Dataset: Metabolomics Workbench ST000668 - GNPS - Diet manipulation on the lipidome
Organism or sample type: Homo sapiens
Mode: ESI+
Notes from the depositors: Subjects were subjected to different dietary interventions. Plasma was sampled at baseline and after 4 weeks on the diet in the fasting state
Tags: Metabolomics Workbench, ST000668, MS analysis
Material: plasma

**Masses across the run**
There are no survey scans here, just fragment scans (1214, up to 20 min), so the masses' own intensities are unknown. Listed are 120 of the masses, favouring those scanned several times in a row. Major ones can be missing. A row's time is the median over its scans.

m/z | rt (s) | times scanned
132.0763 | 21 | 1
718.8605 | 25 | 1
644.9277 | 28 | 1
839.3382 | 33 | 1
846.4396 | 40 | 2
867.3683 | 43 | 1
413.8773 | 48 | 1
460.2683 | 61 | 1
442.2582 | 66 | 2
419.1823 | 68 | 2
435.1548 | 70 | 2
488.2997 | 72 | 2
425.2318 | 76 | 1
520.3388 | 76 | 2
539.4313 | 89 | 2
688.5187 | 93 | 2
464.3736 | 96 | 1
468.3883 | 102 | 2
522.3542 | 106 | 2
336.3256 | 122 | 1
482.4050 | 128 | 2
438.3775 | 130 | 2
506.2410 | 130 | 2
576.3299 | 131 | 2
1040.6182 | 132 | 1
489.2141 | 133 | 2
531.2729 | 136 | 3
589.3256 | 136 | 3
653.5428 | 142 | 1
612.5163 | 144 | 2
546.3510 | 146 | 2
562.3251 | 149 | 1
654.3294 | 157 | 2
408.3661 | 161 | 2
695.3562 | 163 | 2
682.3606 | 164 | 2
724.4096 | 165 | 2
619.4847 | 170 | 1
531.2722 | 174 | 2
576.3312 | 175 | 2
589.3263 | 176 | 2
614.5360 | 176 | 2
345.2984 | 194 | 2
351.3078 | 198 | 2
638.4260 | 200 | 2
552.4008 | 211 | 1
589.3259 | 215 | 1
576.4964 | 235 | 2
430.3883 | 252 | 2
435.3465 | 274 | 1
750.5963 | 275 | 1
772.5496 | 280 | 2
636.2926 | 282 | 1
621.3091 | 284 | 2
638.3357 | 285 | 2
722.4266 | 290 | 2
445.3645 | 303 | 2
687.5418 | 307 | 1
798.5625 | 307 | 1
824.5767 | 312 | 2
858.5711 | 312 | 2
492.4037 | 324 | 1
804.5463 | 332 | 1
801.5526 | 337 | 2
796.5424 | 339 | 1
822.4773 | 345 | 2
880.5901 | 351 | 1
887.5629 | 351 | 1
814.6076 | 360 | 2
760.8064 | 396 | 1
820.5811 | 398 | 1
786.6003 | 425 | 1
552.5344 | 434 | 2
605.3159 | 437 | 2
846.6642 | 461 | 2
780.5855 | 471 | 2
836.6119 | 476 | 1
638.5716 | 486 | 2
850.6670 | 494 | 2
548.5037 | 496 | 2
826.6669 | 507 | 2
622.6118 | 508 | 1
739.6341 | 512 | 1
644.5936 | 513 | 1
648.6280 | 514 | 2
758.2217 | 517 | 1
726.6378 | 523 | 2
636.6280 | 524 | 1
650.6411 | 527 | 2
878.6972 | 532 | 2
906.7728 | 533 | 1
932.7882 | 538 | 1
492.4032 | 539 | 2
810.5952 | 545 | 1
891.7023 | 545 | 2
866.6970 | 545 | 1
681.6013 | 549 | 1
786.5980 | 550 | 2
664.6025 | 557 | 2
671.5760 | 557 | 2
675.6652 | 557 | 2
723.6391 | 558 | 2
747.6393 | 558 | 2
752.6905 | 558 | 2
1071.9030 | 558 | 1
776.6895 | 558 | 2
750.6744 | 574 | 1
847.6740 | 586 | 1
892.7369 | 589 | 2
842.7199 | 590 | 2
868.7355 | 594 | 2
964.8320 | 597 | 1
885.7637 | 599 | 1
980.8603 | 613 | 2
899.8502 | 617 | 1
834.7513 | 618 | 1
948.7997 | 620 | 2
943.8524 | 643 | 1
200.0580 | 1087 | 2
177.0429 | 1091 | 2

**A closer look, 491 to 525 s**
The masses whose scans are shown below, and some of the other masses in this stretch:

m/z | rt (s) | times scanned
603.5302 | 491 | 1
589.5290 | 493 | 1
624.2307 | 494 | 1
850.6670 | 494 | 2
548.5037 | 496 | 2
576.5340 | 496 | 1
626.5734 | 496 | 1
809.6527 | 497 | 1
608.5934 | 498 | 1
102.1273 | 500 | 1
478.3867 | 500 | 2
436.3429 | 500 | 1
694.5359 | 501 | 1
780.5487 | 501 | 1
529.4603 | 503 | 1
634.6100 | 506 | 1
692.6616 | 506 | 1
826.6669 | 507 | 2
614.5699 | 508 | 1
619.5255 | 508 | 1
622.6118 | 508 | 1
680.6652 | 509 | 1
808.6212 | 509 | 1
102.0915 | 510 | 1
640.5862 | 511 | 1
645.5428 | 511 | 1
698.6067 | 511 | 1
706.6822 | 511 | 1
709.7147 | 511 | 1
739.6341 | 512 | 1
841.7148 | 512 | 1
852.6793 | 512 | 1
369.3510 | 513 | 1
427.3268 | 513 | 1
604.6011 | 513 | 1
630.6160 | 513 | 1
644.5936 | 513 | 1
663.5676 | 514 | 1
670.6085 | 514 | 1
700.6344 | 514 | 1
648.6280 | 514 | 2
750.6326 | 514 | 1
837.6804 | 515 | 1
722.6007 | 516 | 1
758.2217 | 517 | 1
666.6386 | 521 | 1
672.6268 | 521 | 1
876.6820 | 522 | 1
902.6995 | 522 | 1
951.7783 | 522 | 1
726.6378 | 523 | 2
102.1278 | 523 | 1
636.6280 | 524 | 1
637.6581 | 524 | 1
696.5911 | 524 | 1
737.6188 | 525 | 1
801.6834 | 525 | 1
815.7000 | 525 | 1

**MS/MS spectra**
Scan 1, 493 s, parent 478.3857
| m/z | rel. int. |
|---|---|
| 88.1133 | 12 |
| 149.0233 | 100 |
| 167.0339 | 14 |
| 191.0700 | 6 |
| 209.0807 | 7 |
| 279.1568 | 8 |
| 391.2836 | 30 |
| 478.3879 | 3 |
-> Ion formula probably C29H52NO4+. A better scan would help confirm this. Estimated probability 0.73.
Assigned peaks: 149.0233 C8H5O3+; 167.0339 C8H7O4+; 191.0700 C11H11O3+; 209.0807 C11H13O4+; 391.2836 C24H39O4+ (loss of C5H13N); 478.3879 C29H52NO4+ (precursor)

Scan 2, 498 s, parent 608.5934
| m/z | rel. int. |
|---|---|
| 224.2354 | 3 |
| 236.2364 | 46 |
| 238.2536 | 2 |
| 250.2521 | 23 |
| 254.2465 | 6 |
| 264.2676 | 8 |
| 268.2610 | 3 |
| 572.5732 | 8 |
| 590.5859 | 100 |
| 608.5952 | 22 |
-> A weak lead: Cer 39:1;O2, C39H77NO3, [M+H]+. Estimated probability 0.62.
Assigned peaks: 236.2364 C16H30N+; 250.2521 C17H32N+; 254.2465 C16H32NO+; 264.2676 C18H34N+; 572.5732 C39H74NO+ (loss of 2 H2O); 590.5859 C39H76NO2+ (loss of H2O); 608.5952 C39H78NO3+ (precursor)

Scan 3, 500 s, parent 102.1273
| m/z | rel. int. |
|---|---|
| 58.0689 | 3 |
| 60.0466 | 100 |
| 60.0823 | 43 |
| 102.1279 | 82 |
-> Ion formula probably C6H16N+. Much of the strong signal is not assigned to this ion.

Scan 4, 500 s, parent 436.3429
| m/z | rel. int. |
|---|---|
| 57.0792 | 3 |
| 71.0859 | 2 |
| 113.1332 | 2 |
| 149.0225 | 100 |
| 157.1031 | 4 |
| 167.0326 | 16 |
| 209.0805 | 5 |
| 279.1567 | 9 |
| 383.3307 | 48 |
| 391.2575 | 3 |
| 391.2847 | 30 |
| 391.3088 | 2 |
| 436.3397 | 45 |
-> C26H46NO4+; most likely C26H42O4 as [M+NH4]+. No structure assigned. Estimated probability 0.90.
Assigned peaks: 149.0225 C8H5O3+; 209.0805 C11H13O4+; 391.2847 C24H39O4+ (loss of C2H7N); 436.3397 C26H46NO4+ (precursor)

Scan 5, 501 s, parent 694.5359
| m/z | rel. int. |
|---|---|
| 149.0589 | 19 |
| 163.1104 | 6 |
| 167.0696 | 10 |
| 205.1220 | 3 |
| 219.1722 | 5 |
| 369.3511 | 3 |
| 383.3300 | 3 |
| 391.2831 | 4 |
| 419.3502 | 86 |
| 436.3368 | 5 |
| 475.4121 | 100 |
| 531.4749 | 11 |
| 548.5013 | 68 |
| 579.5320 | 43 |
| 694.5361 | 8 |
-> Composition C37H77NO8P+; not identified further. A better scan would help confirm this. Estimated probability 0.91.
Assigned peaks: 149.0589 C9H9O2+; 167.0696 C9H11O3+; 531.4749 C35H63O3+; 548.5013 C35H66NO3+; 694.5361 C37H77NO8P+ (precursor)

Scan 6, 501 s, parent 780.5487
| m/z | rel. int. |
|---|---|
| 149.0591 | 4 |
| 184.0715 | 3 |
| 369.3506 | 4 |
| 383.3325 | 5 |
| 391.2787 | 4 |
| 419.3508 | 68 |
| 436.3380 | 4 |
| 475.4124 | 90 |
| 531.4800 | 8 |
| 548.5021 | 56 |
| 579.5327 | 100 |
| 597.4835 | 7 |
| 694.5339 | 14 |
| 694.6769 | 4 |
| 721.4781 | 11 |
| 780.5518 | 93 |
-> Likely the lipid PC 34:2 (C42H80NO8P, [M+Na]+). This ion alone may not settle the call. Estimated probability 0.71.
Assigned peaks: 383.3325 C27H43O+; 436.3380 C24H47NNaO4+; 531.4800 C35H63O3+; 721.4781 C39H71NaO8P+ (loss of C3H9N); 780.5518 C42H80NNaO8P+ (precursor)

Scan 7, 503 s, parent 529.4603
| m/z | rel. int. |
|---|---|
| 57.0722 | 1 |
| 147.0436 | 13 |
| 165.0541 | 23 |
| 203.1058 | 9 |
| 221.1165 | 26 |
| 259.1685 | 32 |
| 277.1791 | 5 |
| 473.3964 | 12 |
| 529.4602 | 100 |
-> Tentatively CCCCCCCCCCCCCCCCCCOC(=O)C=Cc1cc(C(C)(C)C)c(O)c(C(C)(C)C)c1 or a related isomer (C35H60O3, [M+H]+). Estimated probability 0.69.
Assigned peaks: 147.0436 C9H7O2+; 165.0541 C9H9O3+; 203.1058 C13H15O2+; 221.1165 C13H17O3+; 259.1685 C17H23O2+; 277.1791 C17H25O3+; 473.3964 C31H53O3+ (loss of C4H8); 529.4602 C35H61O3+ (precursor)

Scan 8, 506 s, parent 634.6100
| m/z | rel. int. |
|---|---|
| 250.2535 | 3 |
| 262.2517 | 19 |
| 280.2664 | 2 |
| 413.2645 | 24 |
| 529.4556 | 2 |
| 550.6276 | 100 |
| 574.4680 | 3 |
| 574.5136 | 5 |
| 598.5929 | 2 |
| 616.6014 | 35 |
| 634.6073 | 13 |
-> C41H80NO3+; most likely C41H79NO3 as [M+H]+. No structure assigned. A better scan would help confirm this. Estimated probability 0.87.
Assigned peaks: 262.2517 C18H32N+; 550.6276 C38H80N+ (loss of C3O3); 616.6014 C41H78NO2+ (loss of H2O); 634.6073 C41H80NO3+ (precursor)

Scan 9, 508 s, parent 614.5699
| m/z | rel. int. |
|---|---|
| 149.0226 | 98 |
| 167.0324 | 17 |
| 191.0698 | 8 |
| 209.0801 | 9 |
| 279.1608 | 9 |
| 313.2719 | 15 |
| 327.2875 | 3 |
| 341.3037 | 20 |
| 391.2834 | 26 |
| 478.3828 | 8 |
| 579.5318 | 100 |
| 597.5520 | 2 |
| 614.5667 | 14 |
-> Ion formula probably C37H76NO5+.

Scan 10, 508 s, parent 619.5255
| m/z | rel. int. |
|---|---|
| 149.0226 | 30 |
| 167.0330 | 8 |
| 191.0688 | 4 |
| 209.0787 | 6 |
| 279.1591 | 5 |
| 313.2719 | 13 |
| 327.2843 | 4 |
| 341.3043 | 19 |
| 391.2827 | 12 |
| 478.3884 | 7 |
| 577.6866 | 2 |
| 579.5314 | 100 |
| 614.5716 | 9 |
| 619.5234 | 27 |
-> Ion formula probably C37H72NaO5+.
Assigned peaks: 209.0787 C9H14NaO4+; 313.2719 C19H37O3+; 341.3043 C21H41O3+; 391.2827 C22H40NaO4+; 619.5234 C37H72NaO5+ (precursor)

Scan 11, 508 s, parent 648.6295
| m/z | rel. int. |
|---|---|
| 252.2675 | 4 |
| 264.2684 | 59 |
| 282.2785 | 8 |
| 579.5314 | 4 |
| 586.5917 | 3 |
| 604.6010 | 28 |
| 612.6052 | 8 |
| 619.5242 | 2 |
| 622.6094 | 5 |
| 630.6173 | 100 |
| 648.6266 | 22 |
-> Lipid: Cer 18:1;O2/24:1 (C42H81NO3, [M+H]+). Double-bond positions are not determined.
Assigned peaks: 252.2675 C17H34N+; 264.2684 C18H34N+; 282.2785 C18H36NO+; 604.6010 C40H78NO2+ (loss of C2H4O); 612.6052 C42H78NO+ (loss of 2 H2O); 622.6094 C40H80NO3+ (loss of C2H2); 630.6173 C42H80NO2+ (loss of H2O); 648.6266 C42H82NO3+ (precursor)

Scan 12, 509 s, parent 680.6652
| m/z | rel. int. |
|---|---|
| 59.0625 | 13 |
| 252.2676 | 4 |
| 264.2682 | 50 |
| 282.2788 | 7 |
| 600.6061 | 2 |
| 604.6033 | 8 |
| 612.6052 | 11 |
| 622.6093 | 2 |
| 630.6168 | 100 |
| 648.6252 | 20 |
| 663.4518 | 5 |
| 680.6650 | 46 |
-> Likely inorganic or metal-containing ion. A better scan would help confirm this. Estimated probability 0.78.

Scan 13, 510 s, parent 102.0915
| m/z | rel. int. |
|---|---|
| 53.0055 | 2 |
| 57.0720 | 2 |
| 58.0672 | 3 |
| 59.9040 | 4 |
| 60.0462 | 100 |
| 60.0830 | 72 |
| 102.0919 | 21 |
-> Ion formula probably C5H12NO+. Much of the strong signal is not assigned to this ion.

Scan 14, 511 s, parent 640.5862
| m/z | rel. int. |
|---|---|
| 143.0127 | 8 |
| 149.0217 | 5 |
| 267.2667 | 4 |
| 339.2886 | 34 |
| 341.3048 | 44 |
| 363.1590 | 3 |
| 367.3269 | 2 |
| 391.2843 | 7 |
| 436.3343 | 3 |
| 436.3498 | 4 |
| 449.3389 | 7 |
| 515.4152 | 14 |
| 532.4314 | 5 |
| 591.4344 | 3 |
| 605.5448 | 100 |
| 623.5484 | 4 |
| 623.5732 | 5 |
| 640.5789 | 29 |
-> [M+NH4]+ of DG 18:0_18:1, C39H74O5 (rule-based lipid annotation).
Assigned peaks: 267.2667 C18H35O+; 339.2886 C21H39O3+; 341.3048 C21H41O3+

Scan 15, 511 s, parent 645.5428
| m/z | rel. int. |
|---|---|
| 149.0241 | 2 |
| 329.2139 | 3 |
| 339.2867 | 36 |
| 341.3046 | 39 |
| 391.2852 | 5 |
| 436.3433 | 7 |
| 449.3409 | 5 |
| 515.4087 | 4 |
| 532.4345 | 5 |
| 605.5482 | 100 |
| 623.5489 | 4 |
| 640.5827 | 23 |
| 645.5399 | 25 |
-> Elutes with scan 14, and together they fit one molecule, C39H74O5, as [M+NH4]+ there and [M+Na]+ here. That would make the ion C39H74NaO5+.
Assigned peaks: 339.2867 C19H40NaO3+; 341.3046 C21H41O3+; 645.5399 C39H74NaO5+ (precursor)

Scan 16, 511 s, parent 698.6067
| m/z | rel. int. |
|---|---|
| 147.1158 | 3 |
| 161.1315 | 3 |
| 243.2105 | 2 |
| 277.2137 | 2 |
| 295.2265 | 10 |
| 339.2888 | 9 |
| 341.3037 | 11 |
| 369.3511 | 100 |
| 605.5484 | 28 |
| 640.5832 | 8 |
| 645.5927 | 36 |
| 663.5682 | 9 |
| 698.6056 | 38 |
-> C45H80NO4+; most likely C45H76O4 as [M+NH4]+. No structure assigned. Estimated probability 0.93.
Assigned peaks: 295.2265 C18H31O3+; 339.2888 C21H39O3+; 341.3037 C21H41O3+; 369.3511 C27H45+; 605.5484 C39H73O4+ (loss of C6H7N); 663.5682 C45H75O3+ (loss of H2O + NH3); 698.6056 C45H80NO4+ (precursor)

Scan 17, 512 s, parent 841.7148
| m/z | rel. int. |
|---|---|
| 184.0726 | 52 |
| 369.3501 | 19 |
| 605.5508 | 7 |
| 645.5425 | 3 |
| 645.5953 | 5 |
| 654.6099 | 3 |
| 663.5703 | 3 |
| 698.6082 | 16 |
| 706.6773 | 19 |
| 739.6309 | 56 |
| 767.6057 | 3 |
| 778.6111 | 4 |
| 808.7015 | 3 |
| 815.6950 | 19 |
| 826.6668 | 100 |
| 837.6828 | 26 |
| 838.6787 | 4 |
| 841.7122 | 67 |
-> Level 3: SM 44:2;O2 | C49H97N2O6P | [M+H]+.
Assigned peaks: 184.0726 C5H15NO4P+; 815.6950 C47H96N2O6P+ (loss of C2H2); 841.7122 C49H98N2O6P+ (precursor)

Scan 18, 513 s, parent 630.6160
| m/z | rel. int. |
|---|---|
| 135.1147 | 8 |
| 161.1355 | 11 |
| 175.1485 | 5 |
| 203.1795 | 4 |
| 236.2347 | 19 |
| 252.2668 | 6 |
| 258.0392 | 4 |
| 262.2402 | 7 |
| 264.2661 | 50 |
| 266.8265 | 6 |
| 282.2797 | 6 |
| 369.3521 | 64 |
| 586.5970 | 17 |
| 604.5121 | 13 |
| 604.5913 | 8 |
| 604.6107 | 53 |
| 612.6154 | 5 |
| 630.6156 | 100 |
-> Comes out with scan 11, and the two masses fit one molecule, C42H81NO3, as [M+H]+ there and [M+H-H2O]+ here. The ion is then C42H80NO2+.

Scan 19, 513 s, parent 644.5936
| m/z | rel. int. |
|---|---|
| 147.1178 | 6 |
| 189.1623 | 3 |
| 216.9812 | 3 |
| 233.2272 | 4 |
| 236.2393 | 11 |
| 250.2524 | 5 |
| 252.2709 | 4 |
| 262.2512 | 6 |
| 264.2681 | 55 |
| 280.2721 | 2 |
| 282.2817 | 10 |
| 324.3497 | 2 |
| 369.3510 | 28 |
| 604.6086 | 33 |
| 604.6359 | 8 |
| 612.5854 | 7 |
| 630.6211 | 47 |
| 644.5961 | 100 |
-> Likely the lipid Cer 40:1;O2 (C40H79NO3, [M+Na]+).

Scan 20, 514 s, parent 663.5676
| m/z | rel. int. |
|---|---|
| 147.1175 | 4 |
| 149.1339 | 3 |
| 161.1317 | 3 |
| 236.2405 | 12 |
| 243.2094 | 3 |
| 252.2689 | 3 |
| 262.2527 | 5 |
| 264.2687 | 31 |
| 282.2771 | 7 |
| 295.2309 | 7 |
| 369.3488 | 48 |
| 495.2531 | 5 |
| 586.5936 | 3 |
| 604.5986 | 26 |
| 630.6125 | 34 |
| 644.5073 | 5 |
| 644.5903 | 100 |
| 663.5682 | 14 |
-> C45H75O3+; most likely C45H74O3 as [M+H]+. No structure assigned. Much of the strong signal is not assigned to this ion.

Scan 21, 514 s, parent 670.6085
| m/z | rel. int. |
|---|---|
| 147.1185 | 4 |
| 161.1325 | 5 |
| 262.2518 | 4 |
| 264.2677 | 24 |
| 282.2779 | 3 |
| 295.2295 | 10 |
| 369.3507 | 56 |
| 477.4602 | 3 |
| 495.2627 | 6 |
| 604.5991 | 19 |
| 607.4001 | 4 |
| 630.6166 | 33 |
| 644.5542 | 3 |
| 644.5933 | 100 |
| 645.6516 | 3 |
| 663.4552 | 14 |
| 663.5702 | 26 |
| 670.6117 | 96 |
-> Appears at about the same time as scan 11, and together they fit one molecule, C42H81NO3, as [M+H]+ there and [M+Na]+ here. So this ion is probably C42H81NNaO3+.
Assigned peaks: 161.1325 C12H17+; 670.6117 C42H81NNaO3+ (precursor)

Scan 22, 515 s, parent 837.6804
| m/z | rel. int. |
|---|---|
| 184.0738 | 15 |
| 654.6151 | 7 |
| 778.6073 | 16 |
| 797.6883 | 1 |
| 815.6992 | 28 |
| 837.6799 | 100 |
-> Ion formula probably C47H95N2NaO6P+. Estimated probability 0.82.
Assigned peaks: 778.6073 C44H86NNaO6P+ (loss of C3H9N); 837.6799 C47H95N2NaO6P+ (precursor)

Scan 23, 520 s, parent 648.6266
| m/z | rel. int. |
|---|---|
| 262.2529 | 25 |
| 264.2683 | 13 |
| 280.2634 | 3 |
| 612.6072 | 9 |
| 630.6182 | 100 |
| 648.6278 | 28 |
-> Composition C42H82NO3+; not identified further. Estimated probability 1.00.
Assigned peaks: 262.2529 C18H32N+; 264.2683 C18H34N+; 612.6072 C42H78NO+ (loss of 2 H2O); 630.6182 C42H80NO2+ (loss of H2O); 648.6278 C42H82NO3+ (precursor)

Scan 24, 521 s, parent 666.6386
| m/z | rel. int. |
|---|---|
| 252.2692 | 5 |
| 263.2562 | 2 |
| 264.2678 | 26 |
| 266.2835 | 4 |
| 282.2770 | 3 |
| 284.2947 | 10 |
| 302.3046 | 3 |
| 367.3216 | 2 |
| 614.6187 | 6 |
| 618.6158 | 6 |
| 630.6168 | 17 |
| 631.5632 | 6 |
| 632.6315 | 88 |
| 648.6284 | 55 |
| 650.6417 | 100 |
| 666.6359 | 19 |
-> Composition C42H84NO4+; not identified further.

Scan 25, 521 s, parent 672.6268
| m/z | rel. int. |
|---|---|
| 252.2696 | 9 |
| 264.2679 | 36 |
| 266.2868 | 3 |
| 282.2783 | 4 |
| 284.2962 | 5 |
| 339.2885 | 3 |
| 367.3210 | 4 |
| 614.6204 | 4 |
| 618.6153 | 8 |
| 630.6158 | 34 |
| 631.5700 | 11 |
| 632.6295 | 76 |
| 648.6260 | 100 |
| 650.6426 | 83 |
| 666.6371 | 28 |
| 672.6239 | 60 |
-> Composition C42H83NNaO3+; not identified further. This ion alone may not settle the call.

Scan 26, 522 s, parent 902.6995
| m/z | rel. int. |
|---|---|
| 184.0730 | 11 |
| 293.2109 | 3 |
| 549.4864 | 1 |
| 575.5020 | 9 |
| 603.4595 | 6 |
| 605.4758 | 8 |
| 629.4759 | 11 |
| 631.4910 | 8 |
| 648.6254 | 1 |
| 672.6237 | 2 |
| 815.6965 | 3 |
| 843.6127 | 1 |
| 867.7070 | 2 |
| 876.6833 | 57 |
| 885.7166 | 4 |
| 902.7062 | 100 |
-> Ion formula probably C52H97NNaO9+. This ion alone may not settle the call.

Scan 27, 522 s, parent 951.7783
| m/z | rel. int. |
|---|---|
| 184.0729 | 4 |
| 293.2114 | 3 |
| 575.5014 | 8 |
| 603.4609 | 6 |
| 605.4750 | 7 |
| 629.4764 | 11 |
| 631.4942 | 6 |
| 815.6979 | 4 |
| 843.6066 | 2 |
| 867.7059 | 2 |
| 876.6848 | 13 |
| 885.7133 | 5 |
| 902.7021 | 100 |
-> Ion formula probably C59H103N2O7+. This ion alone may not settle the call.

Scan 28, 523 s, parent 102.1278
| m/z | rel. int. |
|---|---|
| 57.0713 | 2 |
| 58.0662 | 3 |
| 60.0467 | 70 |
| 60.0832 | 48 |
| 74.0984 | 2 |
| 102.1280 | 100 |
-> Ion formula probably C6H16N+.

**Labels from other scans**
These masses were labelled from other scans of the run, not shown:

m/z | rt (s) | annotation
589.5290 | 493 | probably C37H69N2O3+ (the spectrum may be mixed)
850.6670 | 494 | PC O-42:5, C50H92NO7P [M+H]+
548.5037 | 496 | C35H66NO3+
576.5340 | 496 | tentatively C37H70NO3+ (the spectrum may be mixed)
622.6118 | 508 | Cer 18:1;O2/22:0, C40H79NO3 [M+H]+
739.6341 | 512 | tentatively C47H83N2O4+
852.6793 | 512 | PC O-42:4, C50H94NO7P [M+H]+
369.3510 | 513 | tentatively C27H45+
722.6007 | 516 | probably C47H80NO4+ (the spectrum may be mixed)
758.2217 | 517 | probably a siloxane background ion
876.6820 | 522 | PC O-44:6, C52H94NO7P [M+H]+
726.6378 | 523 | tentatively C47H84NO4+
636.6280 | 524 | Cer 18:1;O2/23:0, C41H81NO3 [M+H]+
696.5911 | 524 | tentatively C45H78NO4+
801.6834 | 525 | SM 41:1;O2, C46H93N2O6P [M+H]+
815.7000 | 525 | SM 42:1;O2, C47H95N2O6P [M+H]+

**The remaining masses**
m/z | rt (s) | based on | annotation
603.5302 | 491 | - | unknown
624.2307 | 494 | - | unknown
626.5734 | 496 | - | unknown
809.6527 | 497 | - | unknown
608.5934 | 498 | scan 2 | tentatively Cer 39:1;O2, C39H77NO3 [M+H]+
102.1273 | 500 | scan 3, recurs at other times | tentatively C6H16N+ (the spectrum may be mixed) (perhaps background, or a peak's tail)
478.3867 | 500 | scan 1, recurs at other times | tentatively C29H52NO4+ (perhaps background, or a peak's tail)
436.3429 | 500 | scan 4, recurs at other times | probably C26H42O4 [M+NH4]+ (perhaps background, or a peak's tail)
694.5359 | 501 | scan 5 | probably C37H77NO8P+
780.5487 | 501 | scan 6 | likely PC 34:2, C42H80NO8P [M+Na]+
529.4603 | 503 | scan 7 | tentatively CCCCCCCCCCCCCCCCCCOC(=O)C=Cc1cc(C(C)(C)C)c(O)c(C(C)(C)C)c1 or an isomer, C35H60O3 [M+H]+, usually a lab contaminant
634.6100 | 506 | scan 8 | probably C41H79NO3 [M+H]+
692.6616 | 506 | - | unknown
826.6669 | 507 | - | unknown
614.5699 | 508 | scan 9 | tentatively C37H76NO5+
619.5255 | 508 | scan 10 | tentatively C37H72NaO5+
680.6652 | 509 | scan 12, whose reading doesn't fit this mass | unknown
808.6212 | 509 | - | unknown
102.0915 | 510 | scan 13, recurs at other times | tentatively C5H12NO+ (the spectrum may be mixed) (perhaps background, or a peak's tail)
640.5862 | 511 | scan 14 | DG 18:0_18:1, C39H74O5 [M+NH4]+
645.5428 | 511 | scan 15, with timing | probably [M+Na]+ of the molecule that gives 640.5862 (DG 18:0_18:1)
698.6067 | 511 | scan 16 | probably C45H76O4 [M+NH4]+
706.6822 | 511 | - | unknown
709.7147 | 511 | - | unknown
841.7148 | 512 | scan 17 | SM 44:2;O2, C49H97N2O6P [M+H]+
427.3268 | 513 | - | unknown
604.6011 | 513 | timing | probably [M+H-H2O]+ of the molecule that gives 644.5936 (likely Cer 40:1;O2)
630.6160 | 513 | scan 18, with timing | probably [M+H-H2O]+ of the molecule that gives 648.6280 (Cer 18:1;O2/24:1)
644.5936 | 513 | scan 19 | likely Cer 40:1;O2, C40H79NO3 [M+Na]+
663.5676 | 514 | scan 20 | probably C45H74O3 [M+H]+ (the spectrum may be mixed)
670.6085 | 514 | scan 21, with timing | probably [M+Na]+ of the molecule that gives 648.6280 (Cer 18:1;O2/24:1)
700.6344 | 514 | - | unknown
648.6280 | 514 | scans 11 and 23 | Cer 18:1;O2/24:1, C42H81NO3 [M+H]+
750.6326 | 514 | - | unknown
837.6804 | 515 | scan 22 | tentatively C47H95N2NaO6P+
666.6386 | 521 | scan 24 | probably C42H84NO4+
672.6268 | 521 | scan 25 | probably C42H83NNaO3+
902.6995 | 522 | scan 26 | tentatively C52H97NNaO9+
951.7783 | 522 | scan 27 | tentatively C59H103N2O7+
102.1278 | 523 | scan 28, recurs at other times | tentatively C6H16N+ (perhaps background, or a peak's tail)
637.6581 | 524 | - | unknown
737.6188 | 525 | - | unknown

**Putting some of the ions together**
- At 511 s, 2 masses probably come from one molecule, DG 18:0_18:1 (C39H74O5): 640.5862 [M+NH4]+ and 645.5428 [M+Na]+.
- At 513 s, 2 masses probably come from one molecule, likely Cer 40:1;O2 (C40H79NO3): 644.5936 [M+Na]+ and 604.6011 [M+H-H2O]+.
- At 514 s, 3 masses probably come from one molecule, Cer 18:1;O2/24:1 (C42H81NO3): 648.6280 [M+H]+, 670.6085 [M+Na]+ and 630.6160 [M+H-H2O]+.